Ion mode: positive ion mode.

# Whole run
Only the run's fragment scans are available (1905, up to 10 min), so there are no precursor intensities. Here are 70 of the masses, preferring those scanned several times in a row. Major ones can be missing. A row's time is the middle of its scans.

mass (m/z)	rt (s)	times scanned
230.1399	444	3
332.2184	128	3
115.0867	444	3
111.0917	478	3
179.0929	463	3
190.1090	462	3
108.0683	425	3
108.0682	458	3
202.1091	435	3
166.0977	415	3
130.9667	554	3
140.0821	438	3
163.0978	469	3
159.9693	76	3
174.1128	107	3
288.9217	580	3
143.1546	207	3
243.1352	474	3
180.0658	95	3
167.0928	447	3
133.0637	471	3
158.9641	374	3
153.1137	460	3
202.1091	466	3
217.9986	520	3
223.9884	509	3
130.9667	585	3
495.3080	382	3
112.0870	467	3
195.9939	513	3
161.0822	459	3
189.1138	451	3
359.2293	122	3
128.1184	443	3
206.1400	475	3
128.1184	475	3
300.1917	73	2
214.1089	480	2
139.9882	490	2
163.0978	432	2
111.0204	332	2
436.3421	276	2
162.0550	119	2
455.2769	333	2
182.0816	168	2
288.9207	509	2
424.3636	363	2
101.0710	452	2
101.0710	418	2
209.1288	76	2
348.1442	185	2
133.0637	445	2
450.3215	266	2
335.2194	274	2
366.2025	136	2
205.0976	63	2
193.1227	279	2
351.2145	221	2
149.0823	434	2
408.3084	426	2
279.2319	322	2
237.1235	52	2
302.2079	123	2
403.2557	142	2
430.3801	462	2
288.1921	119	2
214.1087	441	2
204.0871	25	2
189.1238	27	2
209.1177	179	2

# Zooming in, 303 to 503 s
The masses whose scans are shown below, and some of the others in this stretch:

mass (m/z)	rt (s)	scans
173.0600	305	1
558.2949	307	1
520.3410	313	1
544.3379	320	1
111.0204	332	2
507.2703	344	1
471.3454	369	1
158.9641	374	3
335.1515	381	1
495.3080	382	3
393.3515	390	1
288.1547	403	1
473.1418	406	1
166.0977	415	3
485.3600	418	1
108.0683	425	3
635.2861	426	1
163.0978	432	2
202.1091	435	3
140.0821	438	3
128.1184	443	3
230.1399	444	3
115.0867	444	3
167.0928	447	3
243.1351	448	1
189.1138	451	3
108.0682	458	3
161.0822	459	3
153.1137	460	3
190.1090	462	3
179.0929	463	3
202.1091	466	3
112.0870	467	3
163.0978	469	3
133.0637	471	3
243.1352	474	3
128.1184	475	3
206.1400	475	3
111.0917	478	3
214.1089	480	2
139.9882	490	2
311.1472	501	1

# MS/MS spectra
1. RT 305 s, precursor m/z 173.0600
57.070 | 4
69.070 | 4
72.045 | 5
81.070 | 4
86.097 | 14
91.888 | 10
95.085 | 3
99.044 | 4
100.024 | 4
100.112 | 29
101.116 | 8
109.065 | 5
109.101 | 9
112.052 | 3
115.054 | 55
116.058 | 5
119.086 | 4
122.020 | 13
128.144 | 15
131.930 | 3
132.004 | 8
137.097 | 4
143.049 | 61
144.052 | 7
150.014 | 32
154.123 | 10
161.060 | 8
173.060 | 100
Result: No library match. No formula scored well. Precursor loses CH2O to 143.049. Fragments with one fitting formula: 115.054 C9H7+, 109.065 C7H9O+, 95.085 C7H11+.

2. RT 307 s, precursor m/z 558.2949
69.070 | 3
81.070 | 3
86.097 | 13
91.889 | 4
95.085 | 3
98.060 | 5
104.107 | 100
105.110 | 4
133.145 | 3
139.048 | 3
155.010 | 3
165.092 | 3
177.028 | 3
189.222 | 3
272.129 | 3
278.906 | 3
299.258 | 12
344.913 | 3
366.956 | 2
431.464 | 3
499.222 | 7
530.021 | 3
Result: Tentatively the lipid LPC 18:2 (C26H50NO7P, [M+K]+).
Fragment ions:
m/z 499.222 C23H41KO7P+ (loss of C3H9N)
m/z 299.258 C18H35O3+
m/z 104.107 C5H14NO+
m/z 98.060 C5H8NO+
m/z 86.097 C5H12N+

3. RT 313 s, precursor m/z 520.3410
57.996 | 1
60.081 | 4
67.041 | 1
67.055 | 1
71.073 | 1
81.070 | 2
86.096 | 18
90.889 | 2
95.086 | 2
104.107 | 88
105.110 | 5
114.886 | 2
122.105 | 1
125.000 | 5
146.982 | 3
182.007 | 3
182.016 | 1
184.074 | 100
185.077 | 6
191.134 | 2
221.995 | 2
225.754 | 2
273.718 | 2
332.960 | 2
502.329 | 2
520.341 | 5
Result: Tentatively the lipid LPC 18:2 (C26H50NO7P, [M+H]+).
Fragment ions:
m/z 520.341 C26H51NO7P+ precursor
m/z 184.074 C5H15NO4P+
m/z 125.000 C2H6O4P+
m/z 104.107 C5H14NO+
m/z 86.096 C5H12N+
m/z 60.081 C3H10N+

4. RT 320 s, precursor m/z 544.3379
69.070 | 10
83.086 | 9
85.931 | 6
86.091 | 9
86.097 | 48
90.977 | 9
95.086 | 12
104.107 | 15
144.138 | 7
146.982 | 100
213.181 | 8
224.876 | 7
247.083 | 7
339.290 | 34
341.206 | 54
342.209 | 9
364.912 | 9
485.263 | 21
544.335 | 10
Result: Likely formula C26H52NO7P ([M+Na]+, ion C26H52NNaO7P+). Class: Glycerophospholipids.
Fragment ions:
m/z 544.335 C26H52NNaO7P+ precursor
m/z 485.263 C23H43NaO7P+ (loss of C3H9N)
m/z 339.290 C21H39O3+
m/z 146.982 C2H5NaO4P+
m/z 144.138 C8H18NO+
m/z 104.107 C5H14NO+
m/z 95.086 C7H11+
m/z 86.097 C5H12N+
m/z 83.086 C6H11+
m/z 69.070 C5H9+

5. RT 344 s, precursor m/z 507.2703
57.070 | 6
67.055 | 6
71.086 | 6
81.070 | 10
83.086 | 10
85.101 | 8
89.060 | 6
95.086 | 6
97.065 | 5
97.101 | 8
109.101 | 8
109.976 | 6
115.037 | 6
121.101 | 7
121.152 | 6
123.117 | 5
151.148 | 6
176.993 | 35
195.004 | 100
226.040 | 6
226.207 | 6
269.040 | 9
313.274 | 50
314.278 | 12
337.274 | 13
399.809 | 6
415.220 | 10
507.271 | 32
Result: Probably LPG 16:0, C22H45O9P, as [M+Na]+.
Fragment ions:
m/z 507.271 C22H45NaO9P+ precursor
m/z 337.274 C21H37O3+
m/z 313.274 C19H37O3+
m/z 195.004 C3H9NaO6P+
m/z 176.993 C3H7NaO5P+
m/z 151.148 C11H19+
m/z 123.117 C9H15+
m/z 121.101 C9H13+
m/z 115.037 C3H8NaO3+
m/z 109.101 C8H13+
m/z 97.101 C7H13+
m/z 97.065 C6H9O+
m/z 95.086 C7H11+
m/z 89.060 C4H9O2+
m/z 85.101 C6H13+
m/z 83.086 C6H11+
m/z 81.070 C6H9+
m/z 71.086 C5H11+
m/z 67.055 C5H7+
m/z 57.070 C4H9+

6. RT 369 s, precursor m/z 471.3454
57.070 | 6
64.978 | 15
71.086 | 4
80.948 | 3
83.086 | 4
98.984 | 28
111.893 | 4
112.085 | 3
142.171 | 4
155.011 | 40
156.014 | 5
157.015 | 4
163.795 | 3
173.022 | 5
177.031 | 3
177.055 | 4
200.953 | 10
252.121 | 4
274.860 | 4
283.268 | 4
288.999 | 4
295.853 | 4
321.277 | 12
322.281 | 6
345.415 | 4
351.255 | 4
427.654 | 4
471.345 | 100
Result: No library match. No formula scored well. Fragments with one fitting formula: 83.086 C6H11+, 71.086 C5H11+, 57.070 C4H9+.

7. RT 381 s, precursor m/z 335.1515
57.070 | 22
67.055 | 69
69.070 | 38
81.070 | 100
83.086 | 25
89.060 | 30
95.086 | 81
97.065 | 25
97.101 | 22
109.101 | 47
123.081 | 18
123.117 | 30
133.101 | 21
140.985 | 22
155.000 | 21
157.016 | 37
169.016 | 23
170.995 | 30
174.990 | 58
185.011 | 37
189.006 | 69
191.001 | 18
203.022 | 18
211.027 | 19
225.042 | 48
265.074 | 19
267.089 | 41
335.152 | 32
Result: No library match. No formula scored well. Precursor loses C5H8 to 267.089. Fragments with one fitting formula: 133.101 C10H13+, 123.117 C9H15+, 123.081 C8H11O+, 109.101 C8H13+, 97.101 C7H13+, 97.065 C6H9O+, 95.086 C7H11+, 89.060 C4H9O2+, 83.086 C6H11+, 81.070 C6H9+, 69.070 C5H9+, 67.055 C5H7+, 57.070 C4H9+. Commonly read as 89.060 (polyethylene glycol unit), though other structures fit.

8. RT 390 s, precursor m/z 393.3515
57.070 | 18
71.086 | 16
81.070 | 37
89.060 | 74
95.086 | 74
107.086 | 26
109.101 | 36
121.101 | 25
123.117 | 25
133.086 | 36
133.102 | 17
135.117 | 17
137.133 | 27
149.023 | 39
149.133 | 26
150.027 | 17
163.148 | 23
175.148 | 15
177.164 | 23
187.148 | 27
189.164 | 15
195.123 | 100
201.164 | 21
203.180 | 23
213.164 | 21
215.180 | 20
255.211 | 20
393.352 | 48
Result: Ion formula C29H45+; adduct and structure open.
Fragment ions:
m/z 393.352 C29H45+ precursor
m/z 255.211 C19H27+
m/z 215.180 C16H23+
m/z 213.164 C16H21+
m/z 203.180 C15H23+
m/z 201.164 C15H21+
m/z 189.164 C14H21+
m/z 187.148 C14H19+
m/z 177.164 C13H21+
m/z 175.148 C13H19+
m/z 163.148 C12H19+
m/z 149.133 C11H17+
m/z 137.133 C10H17+
m/z 135.117 C10H15+
m/z 133.102 C10H13+
m/z 123.117 C9H15+
m/z 121.101 C9H13+
m/z 109.101 C8H13+
m/z 107.086 C8H11+
m/z 95.086 C7H11+
m/z 81.070 C6H9+
m/z 71.086 C5H11+
m/z 57.070 C4H9+

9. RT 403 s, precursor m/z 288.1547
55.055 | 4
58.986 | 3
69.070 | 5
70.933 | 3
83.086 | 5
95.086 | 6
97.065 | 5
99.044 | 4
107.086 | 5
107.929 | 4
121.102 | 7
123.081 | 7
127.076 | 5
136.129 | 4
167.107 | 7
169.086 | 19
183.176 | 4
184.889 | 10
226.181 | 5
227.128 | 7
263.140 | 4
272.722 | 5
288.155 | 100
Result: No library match. No formula scored well. Fragments with one fitting formula: 127.076 C7H11O2+, 123.081 C8H11O+, 121.102 C9H13+, 107.086 C8H11+, 99.044 C5H7O2+, 97.065 C6H9O+, 95.086 C7H11+, 83.086 C6H11+, 69.070 C5H9+, 55.055 C4H7+.

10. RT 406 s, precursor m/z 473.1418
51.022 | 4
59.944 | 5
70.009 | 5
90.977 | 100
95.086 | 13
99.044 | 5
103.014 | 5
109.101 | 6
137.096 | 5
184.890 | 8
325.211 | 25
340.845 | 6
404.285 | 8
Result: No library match. No formula scored well. Fragments with one fitting formula: 109.101 C8H13+, 99.044 C5H7O2+, 95.086 C7H11+.

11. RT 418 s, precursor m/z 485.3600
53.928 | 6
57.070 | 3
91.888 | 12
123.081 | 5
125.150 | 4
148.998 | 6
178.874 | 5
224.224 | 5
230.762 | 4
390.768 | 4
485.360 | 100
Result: Ion formula C29H50NaO4+; adduct and structure open. This ion alone may not settle the call.

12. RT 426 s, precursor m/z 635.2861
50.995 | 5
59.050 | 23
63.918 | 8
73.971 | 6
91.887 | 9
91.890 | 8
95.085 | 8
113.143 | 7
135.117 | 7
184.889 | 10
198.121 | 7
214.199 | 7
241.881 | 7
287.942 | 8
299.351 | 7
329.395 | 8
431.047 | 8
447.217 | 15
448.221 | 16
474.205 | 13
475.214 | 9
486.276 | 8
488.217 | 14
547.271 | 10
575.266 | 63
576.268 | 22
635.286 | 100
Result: Ion formula probably C37H39N4O6+.

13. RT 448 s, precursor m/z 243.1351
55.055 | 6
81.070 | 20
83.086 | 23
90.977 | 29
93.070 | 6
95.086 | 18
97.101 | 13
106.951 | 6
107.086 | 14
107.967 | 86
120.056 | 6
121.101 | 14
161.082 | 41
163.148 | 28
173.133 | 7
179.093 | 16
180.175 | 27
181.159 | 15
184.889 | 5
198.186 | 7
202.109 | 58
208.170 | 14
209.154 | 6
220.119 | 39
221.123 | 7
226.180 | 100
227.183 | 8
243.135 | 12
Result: Ion formula C12H15N6+; adduct and structure open. This ion alone may not settle the call. Some main peaks are unassigned, so the spectrum may be mixed.

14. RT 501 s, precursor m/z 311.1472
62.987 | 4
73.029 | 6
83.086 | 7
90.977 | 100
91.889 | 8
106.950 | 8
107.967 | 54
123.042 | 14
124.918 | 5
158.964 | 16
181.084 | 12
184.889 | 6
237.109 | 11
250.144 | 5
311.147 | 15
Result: Ion formula probably C14H24NaO6+. This spectrum alone may not be enough to confirm it. Some main peaks are unassigned, so the spectrum may be mixed.

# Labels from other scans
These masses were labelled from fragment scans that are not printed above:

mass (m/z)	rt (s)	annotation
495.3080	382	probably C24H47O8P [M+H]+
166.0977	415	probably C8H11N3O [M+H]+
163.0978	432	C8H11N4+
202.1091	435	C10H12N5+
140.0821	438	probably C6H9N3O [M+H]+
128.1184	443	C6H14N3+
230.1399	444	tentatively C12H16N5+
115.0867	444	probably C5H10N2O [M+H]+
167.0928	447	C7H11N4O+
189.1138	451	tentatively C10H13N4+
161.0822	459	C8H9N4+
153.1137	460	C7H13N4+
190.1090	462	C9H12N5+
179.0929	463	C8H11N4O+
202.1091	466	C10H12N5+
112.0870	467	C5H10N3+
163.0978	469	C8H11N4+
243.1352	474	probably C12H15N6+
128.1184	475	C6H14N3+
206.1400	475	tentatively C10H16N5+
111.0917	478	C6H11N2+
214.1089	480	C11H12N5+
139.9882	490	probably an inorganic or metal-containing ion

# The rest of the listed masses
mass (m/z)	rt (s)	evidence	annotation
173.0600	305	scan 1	no label
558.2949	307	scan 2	tentatively LPC 18:2, C26H50NO7P [M+K]+
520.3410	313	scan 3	tentatively LPC 18:2, C26H50NO7P [M+H]+
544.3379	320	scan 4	probably C26H52NO7P [M+Na]+
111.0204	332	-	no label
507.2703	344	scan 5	likely LPG 16:0, C22H45O9P [M+Na]+
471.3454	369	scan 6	no label
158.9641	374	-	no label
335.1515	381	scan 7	no label
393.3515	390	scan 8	C29H45+
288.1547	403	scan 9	no label
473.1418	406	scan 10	no label
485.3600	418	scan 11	probably C29H50NaO4+
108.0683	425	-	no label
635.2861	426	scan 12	tentatively C37H39N4O6+
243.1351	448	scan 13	probably C12H15N6+ (the spectrum may be mixed)
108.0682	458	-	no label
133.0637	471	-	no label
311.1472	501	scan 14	tentatively C14H24NaO6+ (the spectrum may be mixed)